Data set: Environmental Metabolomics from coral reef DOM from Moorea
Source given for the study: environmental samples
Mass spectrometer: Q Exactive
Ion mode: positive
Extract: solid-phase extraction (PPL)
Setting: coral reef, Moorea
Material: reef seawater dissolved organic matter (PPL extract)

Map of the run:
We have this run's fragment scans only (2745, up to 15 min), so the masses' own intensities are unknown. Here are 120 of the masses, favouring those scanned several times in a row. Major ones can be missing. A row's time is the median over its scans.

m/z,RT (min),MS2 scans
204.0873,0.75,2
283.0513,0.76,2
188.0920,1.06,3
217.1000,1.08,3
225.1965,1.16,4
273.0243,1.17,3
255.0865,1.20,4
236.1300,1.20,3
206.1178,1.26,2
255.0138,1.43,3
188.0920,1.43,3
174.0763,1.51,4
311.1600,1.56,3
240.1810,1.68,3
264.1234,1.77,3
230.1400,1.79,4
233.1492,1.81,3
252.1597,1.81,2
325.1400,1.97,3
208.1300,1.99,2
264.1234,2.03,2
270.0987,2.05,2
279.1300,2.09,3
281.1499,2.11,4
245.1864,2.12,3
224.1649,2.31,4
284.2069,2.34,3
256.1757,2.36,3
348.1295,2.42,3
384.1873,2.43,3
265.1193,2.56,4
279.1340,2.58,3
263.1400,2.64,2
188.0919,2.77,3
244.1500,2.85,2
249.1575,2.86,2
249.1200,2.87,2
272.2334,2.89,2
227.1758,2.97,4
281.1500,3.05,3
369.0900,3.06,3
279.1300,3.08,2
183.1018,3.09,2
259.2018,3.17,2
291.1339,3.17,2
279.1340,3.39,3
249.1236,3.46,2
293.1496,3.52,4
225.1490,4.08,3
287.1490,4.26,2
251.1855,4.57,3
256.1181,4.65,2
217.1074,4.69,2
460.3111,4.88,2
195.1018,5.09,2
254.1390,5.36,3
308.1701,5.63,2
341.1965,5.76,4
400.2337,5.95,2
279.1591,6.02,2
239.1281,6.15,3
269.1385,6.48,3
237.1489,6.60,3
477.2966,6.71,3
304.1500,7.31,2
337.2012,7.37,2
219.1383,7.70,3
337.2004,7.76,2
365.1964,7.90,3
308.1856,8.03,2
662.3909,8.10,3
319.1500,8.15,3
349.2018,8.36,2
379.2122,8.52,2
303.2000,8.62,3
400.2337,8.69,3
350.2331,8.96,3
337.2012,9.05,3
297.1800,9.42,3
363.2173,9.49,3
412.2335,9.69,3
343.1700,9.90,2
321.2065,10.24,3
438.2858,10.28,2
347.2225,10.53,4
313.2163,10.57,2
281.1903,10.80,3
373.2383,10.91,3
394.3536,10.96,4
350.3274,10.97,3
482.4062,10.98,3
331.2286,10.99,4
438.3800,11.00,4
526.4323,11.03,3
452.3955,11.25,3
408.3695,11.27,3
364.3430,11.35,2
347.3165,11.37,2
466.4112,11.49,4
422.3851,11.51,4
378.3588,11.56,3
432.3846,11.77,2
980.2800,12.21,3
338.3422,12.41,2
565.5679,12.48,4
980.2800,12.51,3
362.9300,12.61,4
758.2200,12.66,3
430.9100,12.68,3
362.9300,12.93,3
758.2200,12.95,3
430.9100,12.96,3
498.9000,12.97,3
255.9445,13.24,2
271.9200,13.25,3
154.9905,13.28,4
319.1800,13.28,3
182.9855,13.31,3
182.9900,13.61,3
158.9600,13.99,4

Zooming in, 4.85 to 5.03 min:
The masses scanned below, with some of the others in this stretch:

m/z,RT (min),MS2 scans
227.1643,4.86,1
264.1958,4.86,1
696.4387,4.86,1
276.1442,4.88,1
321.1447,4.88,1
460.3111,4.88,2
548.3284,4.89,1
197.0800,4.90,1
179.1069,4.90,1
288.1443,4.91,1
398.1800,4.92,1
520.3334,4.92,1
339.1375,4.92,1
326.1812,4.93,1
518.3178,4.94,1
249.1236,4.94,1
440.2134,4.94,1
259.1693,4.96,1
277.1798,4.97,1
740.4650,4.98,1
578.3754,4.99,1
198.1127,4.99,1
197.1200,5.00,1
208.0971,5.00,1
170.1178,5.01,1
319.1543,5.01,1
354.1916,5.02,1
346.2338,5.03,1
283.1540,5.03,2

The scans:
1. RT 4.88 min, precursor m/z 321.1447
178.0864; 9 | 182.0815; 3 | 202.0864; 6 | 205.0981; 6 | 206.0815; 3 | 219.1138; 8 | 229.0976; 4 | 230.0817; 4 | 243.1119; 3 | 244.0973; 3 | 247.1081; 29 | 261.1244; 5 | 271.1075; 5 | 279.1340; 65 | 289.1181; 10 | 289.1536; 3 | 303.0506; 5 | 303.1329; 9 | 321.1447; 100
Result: Ion C16H21N2O5+, likely [M+H]+ of C16H20N2O5; structure open. Estimated probability 0.85.
Fragment ions: 178.0864 = C10H12NO2+ (loss of C6H9NO3) | 182.0815 = C9H12NO3+ (loss of C7H9NO2) | 202.0864 = C12H12NO2+ (loss of C4H9NO3) | 205.0981 = C11H13N2O2+ (loss of C5H8O3) | 206.0815 = C11H12NO3+ (loss of C5H9NO2) | 219.1138 = C12H15N2O2+ (loss of C4H6O3) | 229.0976 = C13H13N2O2+ (loss of C3H8O3) | 230.0817 = C13H12NO3+ (loss of C3H9NO2) | 244.0973 = C14H14NO3+ (loss of C2H7NO2) | 247.1081 = C13H15N2O3+ (loss of C3H6O2) | 261.1244 = C14H17N2O3+ (loss of C2H4O2) | 271.1075 = C15H15N2O3+ | 279.1340 = C14H19N2O4+ (loss of C2H2O) | 289.1181 = C15H17N2O4+ (loss of CH4O) | 321.1447 = C16H21N2O5+ precursor

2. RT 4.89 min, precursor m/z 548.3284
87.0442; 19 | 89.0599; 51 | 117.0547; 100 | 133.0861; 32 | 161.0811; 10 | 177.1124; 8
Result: Likely COC(=O)COCCOCCOCCOCCOCCOCCOCCOCCOCCOCCO (C23H46O13, [M+NH4]+). Estimated probability 0.73.
Candidates for C23H46O13 [M+NH4]+, with the chance of each: COC(=O)COCCOCCOCCOCCOCCOCCOCCOCCOCCOCCO 73% | O=C(O)CCOCCOCCOCCOCCOCCOCCOCCOCCOCCOCCO 4% | none of these 23%
Fragment ions: 87.0442 = C4H7O2+ | 89.0599 = C4H9O2+ (*CCOCCO) | 117.0547 = C5H9O3+ | 133.0861 = C6H13O3+ (*CCOCCOCCO) | 161.0811 = C7H13O4+ | 177.1124 = C8H17O4+ (*CCOCCOCCOCCO)

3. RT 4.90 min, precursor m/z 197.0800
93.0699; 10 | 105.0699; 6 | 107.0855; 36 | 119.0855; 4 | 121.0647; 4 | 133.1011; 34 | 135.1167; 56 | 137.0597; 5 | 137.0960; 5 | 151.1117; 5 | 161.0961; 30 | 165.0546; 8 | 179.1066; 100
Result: Fragments with one fitting formula: 107.0855 C8H11+, 105.0699 C8H9+, 93.0699 C7H9+. No confident formula. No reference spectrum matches.

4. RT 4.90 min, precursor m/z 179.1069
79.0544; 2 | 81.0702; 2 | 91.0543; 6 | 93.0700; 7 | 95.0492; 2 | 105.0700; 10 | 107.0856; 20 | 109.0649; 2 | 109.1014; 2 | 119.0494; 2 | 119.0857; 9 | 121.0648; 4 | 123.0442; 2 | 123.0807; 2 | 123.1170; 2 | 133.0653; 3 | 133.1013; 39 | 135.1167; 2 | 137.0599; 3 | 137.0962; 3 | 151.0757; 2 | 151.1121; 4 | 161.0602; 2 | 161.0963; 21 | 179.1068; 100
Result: Ion formula C11H15O2+; adduct and structure open. Estimated probability 1.00.
Fragment ions: 79.0544 = C6H7+ (loss of C5H8O2) | 81.0702 = C6H9+ (loss of C5H6O2) | 91.0543 = C7H7+ (loss of C4H8O2) | 93.0700 = C7H9+ (loss of C4H6O2) | 95.0492 = C6H7O+ (loss of C5H8O) | 105.0700 = C8H9+ (loss of C3H6O2) | 107.0856 = C8H11+ (loss of C3H4O2) | 109.0649 = C7H9O+ (loss of C4H6O) | 109.1014 = C8H13+ (loss of C3H2O2) | 119.0494 = C8H7O+ (loss of C3H8O) | 119.0857 = C9H11+ (loss of C2H4O2) | 121.0648 = C8H9O+ (loss of C3H6O) | 123.0442 = C7H7O2+ (loss of C4H8) | 123.0807 = C8H11O+ (loss of C3H4O) | 123.1170 = C9H15+ (loss of C2O2) | 133.0653 = C9H9O+ (loss of C2H6O) | 133.1013 = C10H13+ (loss of CH2O2) | 135.1167 = C10H15+ (loss of CO2) | 137.0599 = C8H9O2+ (loss of C3H6) | 137.0962 = C9H13O+ (loss of C2H2O) | 151.0757 = C9H11O2+ (loss of C2H4) | 151.1121 = C10H15O+ (loss of CO) | 161.0963 = C11H13O+ (loss of H2O) | 179.1068 = C11H15O2+ precursor

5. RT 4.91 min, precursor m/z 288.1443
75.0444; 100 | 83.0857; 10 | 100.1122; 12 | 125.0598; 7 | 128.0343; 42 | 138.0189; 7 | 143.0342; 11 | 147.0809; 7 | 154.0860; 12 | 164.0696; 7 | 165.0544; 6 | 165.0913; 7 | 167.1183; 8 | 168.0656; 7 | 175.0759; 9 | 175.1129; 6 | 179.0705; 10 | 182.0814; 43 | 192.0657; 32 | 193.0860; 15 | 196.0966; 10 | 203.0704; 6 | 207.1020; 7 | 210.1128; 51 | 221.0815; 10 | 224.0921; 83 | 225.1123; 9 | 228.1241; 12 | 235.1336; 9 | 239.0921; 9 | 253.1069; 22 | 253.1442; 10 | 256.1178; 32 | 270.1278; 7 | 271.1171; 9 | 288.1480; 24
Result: Ion formula C13H22NO6+; adduct and structure open. Estimated probability 0.99.
Fragment ions: 75.0444 = C3H7O2+ | 83.0857 = C6H11+ | 100.1122 = C6H14N+ (loss of C7H8O6) | 125.0598 = C7H9O2+ (loss of C6H13NO4) | 128.0343 = C5H6NO3+ (loss of C8H16O3) | 138.0189 = C6H4NO3+ | 143.0342 = C6H7O4+ (loss of C7H15NO2) | 147.0809 = C10H11O+ | 154.0860 = C8H12NO2+ (loss of C5H10O4) | 165.0913 = C10H13O2+ (loss of C3H9NO4) | 168.0656 = C8H10NO3+ (loss of C5H12O3) | 175.0759 = C11H11O2+ | 175.1129 = C12H15O+ | 179.0705 = C10H11O3+ | 182.0814 = C9H12NO3+ (loss of C4H10O3) | 192.0657 = C10H10NO3+ | 193.0860 = C11H13O3+ | 196.0966 = C10H14NO3+ (loss of C3H8O3) | 203.0704 = C12H11O3+ | 207.1020 = C12H15O3+ | 210.1128 = C11H16NO3+ (loss of C2H6O3) | 221.0815 = C12H13O4+ | 224.0921 = C11H14NO4+ | 225.1123 = C12H17O4+ (loss of CH5NO2) | 228.1241 = C11H18NO4+ (loss of C2H4O2) | 239.0921 = C12H15O5+ | 253.1069 = C13H17O5+ (loss of H2O + NH3) | 256.1178 = C12H18NO5+ (loss of CH4O) | 271.1171 = C13H19O6+ (loss of NH3) | 288.1480 = C13H22NO6+ precursor

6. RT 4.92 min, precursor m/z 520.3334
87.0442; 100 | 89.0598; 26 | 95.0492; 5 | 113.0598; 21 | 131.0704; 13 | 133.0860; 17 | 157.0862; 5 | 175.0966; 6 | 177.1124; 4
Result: Likely undecaethylene glycol, OCCOCCOCCOCCOCCOCCOCCOCCOCCOCCOCCO (C22H46O12, [M+NH4]+). Estimated probability 0.71.
Candidates for C22H46O12 [M+NH4]+, with the chance of each: undecaethylene glycol, OCCOCCOCCOCCOCCOCCOCCOCCOCCOCCOCCO 71% | none of these 29%
Fragment ions: 87.0442 = C4H7O2+ | 89.0598 = C4H9O2+ (*CCOCCO) | 95.0492 = C6H7O+ | 113.0598 = C6H9O2+ | 131.0704 = C6H11O3+ | 133.0860 = C6H13O3+ (*CCOCCOCCO) | 157.0862 = C8H13O3+ | 175.0966 = C8H15O4+ | 177.1124 = C8H17O4+ (*CCOCCOCCOCCO)

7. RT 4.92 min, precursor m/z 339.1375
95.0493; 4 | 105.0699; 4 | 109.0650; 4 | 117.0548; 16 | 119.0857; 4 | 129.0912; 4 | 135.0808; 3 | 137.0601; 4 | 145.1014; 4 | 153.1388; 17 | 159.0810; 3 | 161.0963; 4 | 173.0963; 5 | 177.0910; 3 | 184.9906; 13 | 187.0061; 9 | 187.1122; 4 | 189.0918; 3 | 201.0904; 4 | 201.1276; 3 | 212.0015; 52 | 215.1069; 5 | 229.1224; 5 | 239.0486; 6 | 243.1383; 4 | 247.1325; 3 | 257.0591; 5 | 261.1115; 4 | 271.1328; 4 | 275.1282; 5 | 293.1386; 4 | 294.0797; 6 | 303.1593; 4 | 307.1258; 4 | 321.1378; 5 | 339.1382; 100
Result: Ion formula probably C16H23N2O4S+. Estimated probability 0.56.
Fragment ions: 95.0493 = C6H7O+ | 105.0699 = C8H9+ | 109.0650 = C7H9O+ | 117.0548 = C5H9O3+ | 119.0857 = C9H11+ | 129.0912 = C7H13O2+ | 135.0808 = C9H11O+ | 137.0601 = C8H9O2+ | 153.1388 = C9H17N2+ (loss of C7H6O4S) | 159.0810 = C11H11O+ (loss of C5H12N2O3S) | 161.0963 = C11H13O+ (loss of C5H10N2O3S) | 173.0963 = C12H13O+ (loss of C4H10N2O3S) | 177.0910 = C11H13O2+ (loss of C5H10N2O2S) | 184.9906 = C7H5O4S+ (loss of C9H18N2) | 187.0061 = C7H7O4S+ (loss of C9H16N2) | 187.1122 = C13H15O+ (loss of C3H8N2O3S) | 189.0918 = C12H13O2+ (loss of C4H10N2O2S) | 201.0904 = C13H13O2+ (loss of C3H10N2O2S) | 201.1276 = C14H17O+ (loss of C2H6N2O3S) | 212.0015 = C8H6NO4S+ (loss of C8H17N) | 215.1069 = C14H15O2+ (loss of C2H8N2O2S) | 229.1224 = C15H17O2+ (loss of CH6N2O2S) | 239.0486 = C10H11N2O3S+ (loss of C6H12O) | 243.1383 = C16H19O2+ (loss of H4N2O2S) | 247.1325 = C15H19O3+ (loss of CH4N2OS) | 257.0591 = C10H13N2O4S+ (loss of C6H10) | 261.1115 = C15H17O4+ (loss of CH6N2S) | 275.1282 = C16H19O4+ (loss of H4N2S) | 294.0797 = C14H16NO4S+ (loss of C2H7N) | 339.1382 = C16H23N2O4S+ precursor

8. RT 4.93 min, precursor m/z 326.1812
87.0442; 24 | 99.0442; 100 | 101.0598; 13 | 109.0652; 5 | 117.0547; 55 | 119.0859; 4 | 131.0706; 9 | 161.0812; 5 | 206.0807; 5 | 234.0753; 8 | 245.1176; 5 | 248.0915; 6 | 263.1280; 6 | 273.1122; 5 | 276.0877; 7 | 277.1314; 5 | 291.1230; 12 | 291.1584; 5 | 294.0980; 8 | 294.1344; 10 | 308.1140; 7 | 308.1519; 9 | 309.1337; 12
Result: Ion C13H28NO8+, likely [M+NH4]+ of C13H24O8; structure open. Estimated probability 0.95.
Fragment ions: 87.0442 = C4H7O2+ | 99.0442 = C5H7O2+ | 101.0598 = C5H9O2+ | 109.0652 = C7H9O+ | 117.0547 = C5H9O3+ | 119.0859 = C9H11+ | 131.0706 = C6H11O3+ (loss of C7H17NO5) | 161.0812 = C7H13O4+ (loss of C6H15NO4)

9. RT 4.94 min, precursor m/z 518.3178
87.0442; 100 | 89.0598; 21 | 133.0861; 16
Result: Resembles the [M+NH4]+ spectrum of undecaethylene glycol (OCCOCCOCCOCCOCCOCCOCCOCCOCCOCCOCCO, m/z 520.3328); the precursor differs by -H2. Ion C22H48NO12+, neutral C22H44O12. Likely change: two fewer hydrogens (one more ring or double bond). The link is tentative.
Fragment ions: 87.0442 = C4H7O2+ | 89.0598 = C4H9O2+ | 133.0861 = C6H13O3+

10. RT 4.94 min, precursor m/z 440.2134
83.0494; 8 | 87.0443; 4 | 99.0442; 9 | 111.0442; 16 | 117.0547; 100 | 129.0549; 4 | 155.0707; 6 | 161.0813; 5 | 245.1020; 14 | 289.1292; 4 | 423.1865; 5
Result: Ion C18H34NO11+, likely [M+NH4]+ of C18H30O11; structure open. Estimated probability 0.99.
Fragment ions: 83.0494 = C5H7O+ | 87.0443 = C4H7O2+ | 99.0442 = C5H7O2+ | 111.0442 = C6H7O2+ | 117.0547 = C5H9O3+ | 129.0549 = C6H9O3+ | 155.0707 = C8H11O3+ | 161.0813 = C7H13O4+ | 245.1020 = C11H17O6+ (loss of C7H17NO5) | 289.1292 = C13H21O7+ (loss of C5H13NO4) | 423.1865 = C18H31O11+ (loss of NH3)

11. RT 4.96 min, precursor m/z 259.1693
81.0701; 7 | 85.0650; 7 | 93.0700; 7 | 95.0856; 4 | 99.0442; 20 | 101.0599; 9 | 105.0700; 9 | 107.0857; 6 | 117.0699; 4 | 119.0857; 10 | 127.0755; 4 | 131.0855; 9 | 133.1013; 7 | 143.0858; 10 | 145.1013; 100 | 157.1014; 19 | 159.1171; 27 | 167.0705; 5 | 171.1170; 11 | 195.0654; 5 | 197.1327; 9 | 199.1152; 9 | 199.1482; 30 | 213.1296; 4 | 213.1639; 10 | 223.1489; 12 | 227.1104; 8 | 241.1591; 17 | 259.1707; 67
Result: Ion formula C17H23O2+; adduct and structure open. Estimated probability 1.00.
Fragment ions: 81.0701 = C6H9+ (loss of C11H14O2) | 85.0650 = C5H9O+ (loss of C12H14O) | 93.0700 = C7H9+ (loss of C10H14O2) | 95.0856 = C7H11+ (loss of C10H12O2) | 99.0442 = C5H7O2+ (loss of C12H16) | 101.0599 = C5H9O2+ (loss of C12H14) | 105.0700 = C8H9+ (loss of C9H14O2) | 107.0857 = C8H11+ (loss of C9H12O2) | 117.0699 = C9H9+ (loss of C8H14O2) | 119.0857 = C9H11+ (loss of C8H12O2) | 127.0755 = C7H11O2+ (loss of C10H12) | 133.1013 = C10H13+ (loss of C7H10O2) | 143.0858 = C11H11+ (loss of C6H12O2) | 157.1014 = C12H13+ (loss of C5H10O2) | 159.1171 = C12H15+ (loss of C5H8O2) | 171.1170 = C13H15+ (loss of C4H8O2) | 197.1327 = C15H17+ (loss of C2H6O2) | 199.1482 = C15H19+ (loss of C2H4O2) | 213.1639 = C16H21+ (loss of CH2O2) | 223.1489 = C17H19+ (loss of 2 H2O) | 241.1591 = C17H21O+ (loss of H2O) | 259.1707 = C17H23O2+ precursor

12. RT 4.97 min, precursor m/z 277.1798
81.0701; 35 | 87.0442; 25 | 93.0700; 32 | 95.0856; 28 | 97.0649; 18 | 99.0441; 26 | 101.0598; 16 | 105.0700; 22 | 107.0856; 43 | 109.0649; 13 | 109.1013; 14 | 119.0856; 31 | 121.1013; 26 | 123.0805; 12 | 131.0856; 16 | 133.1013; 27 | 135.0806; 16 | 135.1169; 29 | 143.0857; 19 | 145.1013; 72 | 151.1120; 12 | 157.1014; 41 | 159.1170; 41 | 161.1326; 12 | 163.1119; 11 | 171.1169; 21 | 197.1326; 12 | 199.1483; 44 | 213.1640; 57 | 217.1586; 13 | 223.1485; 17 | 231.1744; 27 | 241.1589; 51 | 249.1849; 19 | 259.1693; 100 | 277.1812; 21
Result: Level 3: related to the [M+H]+ ion of Haageanolide, C=C1C(=O)OC2C=C(C)CCC=C(C)C(O)CC12, with +C2H4 (+28.0313 Da). Likely C17H24O3, observed as [M+H]+. The scaffold is a hypothesis.
Fragment ions: 81.0701 = C6H9+ (loss of C11H16O3) | 93.0700 = C7H9+ (loss of C10H16O3) | 95.0856 = C7H11+ (loss of C10H14O3) | 97.0649 = C6H9O+ (loss of C11H16O2) | 105.0700 = C8H9+ (loss of C9H16O3) | 107.0856 = C8H11+ (loss of C9H14O3) | 109.1013 = C8H13+ (loss of C9H12O3) | 119.0856 = C9H11+ (loss of C8H14O3) | 121.1013 = C9H13+ (loss of C8H12O3) | 133.1013 = C10H13+ (loss of C7H12O3) | 135.1169 = C10H15+ (loss of C7H10O3) | 143.0857 = C11H11+ (loss of C6H14O3) | 157.1014 = C12H13+ (loss of C5H12O3) | 159.1170 = C12H15+ (loss of C5H10O3) | 161.1326 = C12H17+ (loss of C5H8O3) | 171.1169 = C13H15+ (loss of C4H10O3) | 213.1640 = C16H21+ (loss of CH2O2 + H2O) | 217.1586 = C15H21O+ (loss of C2H4O2) | 223.1485 = C17H19+ (loss of 3 H2O) | 231.1744 = C16H23O+ (loss of CH2O2) | 241.1589 = C17H21O+ (loss of 2 H2O) | 259.1693 = C17H23O2+ (loss of H2O) | 277.1812 = C17H25O3+ precursor

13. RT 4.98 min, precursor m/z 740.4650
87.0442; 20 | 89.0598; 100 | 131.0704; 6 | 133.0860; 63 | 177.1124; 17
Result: Likely HO-PEG16-OH, OCCOCCOCCOCCOCCOCCOCCOCCOCCOCCOCCOCCOCCOCCOCCOCCO (C32H66O17, [M+NH4]+). Estimated probability 0.84.
Candidates for C32H66O17 [M+NH4]+, with the chance of each: HO-PEG16-OH, OCCOCCOCCOCCOCCOCCOCCOCCOCCOCCOCCOCCOCCOCCOCCOCCO 84% | none of these 16%
Fragment ions: 87.0442 = C4H7O2+ | 89.0598 = C4H9O2+ (*CCOCCO) | 131.0704 = C6H11O3+ | 133.0860 = C6H13O3+ (*CCOCCOCCO) | 177.1124 = C8H17O4+ (*CCOCCOCCOCCO)

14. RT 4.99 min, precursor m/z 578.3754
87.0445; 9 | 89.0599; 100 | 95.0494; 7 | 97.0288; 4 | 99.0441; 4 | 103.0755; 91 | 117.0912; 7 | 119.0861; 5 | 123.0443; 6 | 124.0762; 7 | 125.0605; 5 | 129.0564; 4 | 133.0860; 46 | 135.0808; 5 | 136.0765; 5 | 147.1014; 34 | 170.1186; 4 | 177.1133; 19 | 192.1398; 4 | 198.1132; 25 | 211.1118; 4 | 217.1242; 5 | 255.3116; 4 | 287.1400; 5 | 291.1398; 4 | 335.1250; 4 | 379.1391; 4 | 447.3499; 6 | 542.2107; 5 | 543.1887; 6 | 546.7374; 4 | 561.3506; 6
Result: Ion formula C25H56NO13+; adduct and structure open. Estimated probability 1.00. Class: Organooxygen compounds.
Fragment ions: 87.0445 = C4H7O2+ | 89.0599 = C4H9O2+ | 95.0494 = C6H7O+ | 97.0288 = C5H5O2+ | 99.0441 = C5H7O2+ | 103.0755 = C5H11O2+ | 117.0912 = C6H13O2+ | 119.0861 = C9H11+ | 123.0443 = C7H7O2+ | 125.0605 = C7H9O2+ | 133.0860 = C6H13O3+ | 135.0808 = C9H11O+ | 147.1014 = C7H15O3+ | 170.1186 = C9H16NO2+ | 177.1133 = C8H17O4+ | 198.1132 = C10H16NO3+ | 211.1118 = C15H15O+

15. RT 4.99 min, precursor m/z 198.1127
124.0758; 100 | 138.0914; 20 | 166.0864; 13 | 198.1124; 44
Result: Ion formula C10H16NO3+; adduct and structure open. Estimated probability 1.00.
Fragment ions: 124.0758 = C7H10NO+ (loss of C3H6O2) | 138.0914 = C8H12NO+ (loss of C2H4O2) | 166.0864 = C9H12NO2+ (loss of CH4O) | 198.1124 = C10H16NO3+ precursor

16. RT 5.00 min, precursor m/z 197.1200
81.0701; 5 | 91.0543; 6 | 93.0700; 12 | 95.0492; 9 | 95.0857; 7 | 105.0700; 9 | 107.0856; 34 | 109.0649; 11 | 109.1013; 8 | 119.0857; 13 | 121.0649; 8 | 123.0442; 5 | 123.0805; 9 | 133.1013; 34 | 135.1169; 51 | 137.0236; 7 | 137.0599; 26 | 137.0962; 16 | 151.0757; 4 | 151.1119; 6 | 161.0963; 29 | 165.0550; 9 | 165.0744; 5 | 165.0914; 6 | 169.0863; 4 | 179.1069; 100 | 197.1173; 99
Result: Ion C11H17O3+, likely [M+H]+ of C11H16O3; structure open. Estimated probability 0.84.
Candidates for C11H16O3 [M+H]+, with the chance of each: Loliolide, CC1(C)CC(O)CC2(C)OC(=O)C=C12 29% | none of these 71%
Fragment ions: 81.0701 = C6H9+ (loss of C5H8O3) | 91.0543 = C7H7+ (loss of C4H10O3) | 93.0700 = C7H9+ (loss of C4H8O3) | 95.0492 = C6H7O+ (loss of C5H10O2) | 95.0857 = C7H11+ (loss of C4H6O3) | 105.0700 = C8H9+ (loss of C3H8O3) | 107.0856 = C8H11+ (loss of C3H6O3) | 109.0649 = C7H9O+ (loss of C4H8O2) | 109.1013 = C8H13+ (loss of C3H4O3) | 119.0857 = C9H11+ (loss of C2H6O3) | 121.0649 = C8H9O+ (loss of C3H8O2) | 123.0442 = C7H7O2+ (loss of C4H10O) | 123.0805 = C8H11O+ (loss of C3H6O2) | 133.1013 = C10H13+ (loss of CH2O2 + H2O) | 135.1169 = C10H15+ (loss of CH2O3) | 137.0599 = C8H9O2+ (loss of C3H8O) | 137.0962 = C9H13O+ (loss of C2H4O2) | 151.0757 = C9H11O2+ (loss of C2H6O) | 151.1119 = C10H15O+ (loss of CH2O2) | 161.0963 = C11H13O+ (loss of 2 H2O) | 165.0914 = C10H13O2+ (loss of CH4O) | 169.0863 = C9H13O3+ (loss of C2H4) | 179.1069 = C11H15O2+ (loss of H2O) | 197.1173 = C11H17O3+ precursor

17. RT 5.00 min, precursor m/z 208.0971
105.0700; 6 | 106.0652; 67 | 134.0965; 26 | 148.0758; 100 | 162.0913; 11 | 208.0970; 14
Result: Ion C11H14NO3+, likely [M+H]+ of C11H13NO3; structure open. Estimated probability 0.97.
Fragment ions: 105.0700 = C8H9+ (loss of C3H5NO3) | 106.0652 = C7H8N+ (loss of C4H6O3) | 134.0965 = C9H12N+ (loss of C2H2O3) | 148.0758 = C9H10NO+ (loss of C2H4O2) | 162.0913 = C10H12NO+ (loss of CH2O2) | 208.0970 = C11H14NO3+ precursor

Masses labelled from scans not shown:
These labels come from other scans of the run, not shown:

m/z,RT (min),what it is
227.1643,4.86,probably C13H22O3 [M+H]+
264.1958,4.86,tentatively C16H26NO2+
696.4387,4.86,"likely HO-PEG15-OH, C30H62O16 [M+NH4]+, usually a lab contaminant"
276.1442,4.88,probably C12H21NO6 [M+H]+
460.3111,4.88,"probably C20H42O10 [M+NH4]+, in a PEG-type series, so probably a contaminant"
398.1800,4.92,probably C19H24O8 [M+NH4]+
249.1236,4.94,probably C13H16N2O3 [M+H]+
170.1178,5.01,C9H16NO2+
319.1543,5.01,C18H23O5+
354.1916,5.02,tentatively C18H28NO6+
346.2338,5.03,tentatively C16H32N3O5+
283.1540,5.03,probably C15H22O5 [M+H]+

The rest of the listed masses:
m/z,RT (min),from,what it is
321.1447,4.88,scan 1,probably C16H20N2O5 [M+H]+
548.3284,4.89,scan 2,"likely COC(=O)COCCOCCOCCOCCOCCOCCOCCOCCOCCOCCO, C23H46O13 [M+NH4]+, usually a lab contaminant"
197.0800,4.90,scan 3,unknown
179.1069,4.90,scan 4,C11H15O2+
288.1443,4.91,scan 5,C13H22NO6+
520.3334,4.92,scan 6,"likely undecaethylene glycol, C22H46O12 [M+NH4]+, usually a lab contaminant"
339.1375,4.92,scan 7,tentatively C16H23N2O4S+
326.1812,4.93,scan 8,probably C13H24O8 [M+NH4]+
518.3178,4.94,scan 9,"probably C22H44O12 [M+NH4]+, in a PEG-type series, so probably a contaminant"
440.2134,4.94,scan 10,probably C18H30O11 [M+NH4]+
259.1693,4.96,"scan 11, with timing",probably [M+H-H2O]+ of the molecule that gives 277.1798 (C17H24O3)
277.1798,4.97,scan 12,probably C17H24O3 [M+H]+
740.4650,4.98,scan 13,"likely HO-PEG16-OH, C32H66O17 [M+NH4]+, usually a lab contaminant"
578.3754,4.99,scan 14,"C25H56NO13+, in a PEG-type series, so probably a contaminant"
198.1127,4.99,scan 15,C10H16NO3+
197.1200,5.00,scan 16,probably C11H16O3 [M+H]+
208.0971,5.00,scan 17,probably C11H13NO3 [M+H]+

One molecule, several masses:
- At 4.97 min, 2 masses probably come from one molecule, C17H24O3: 277.1798 [M+H]+ and 259.1693 [M+H-H2O]+.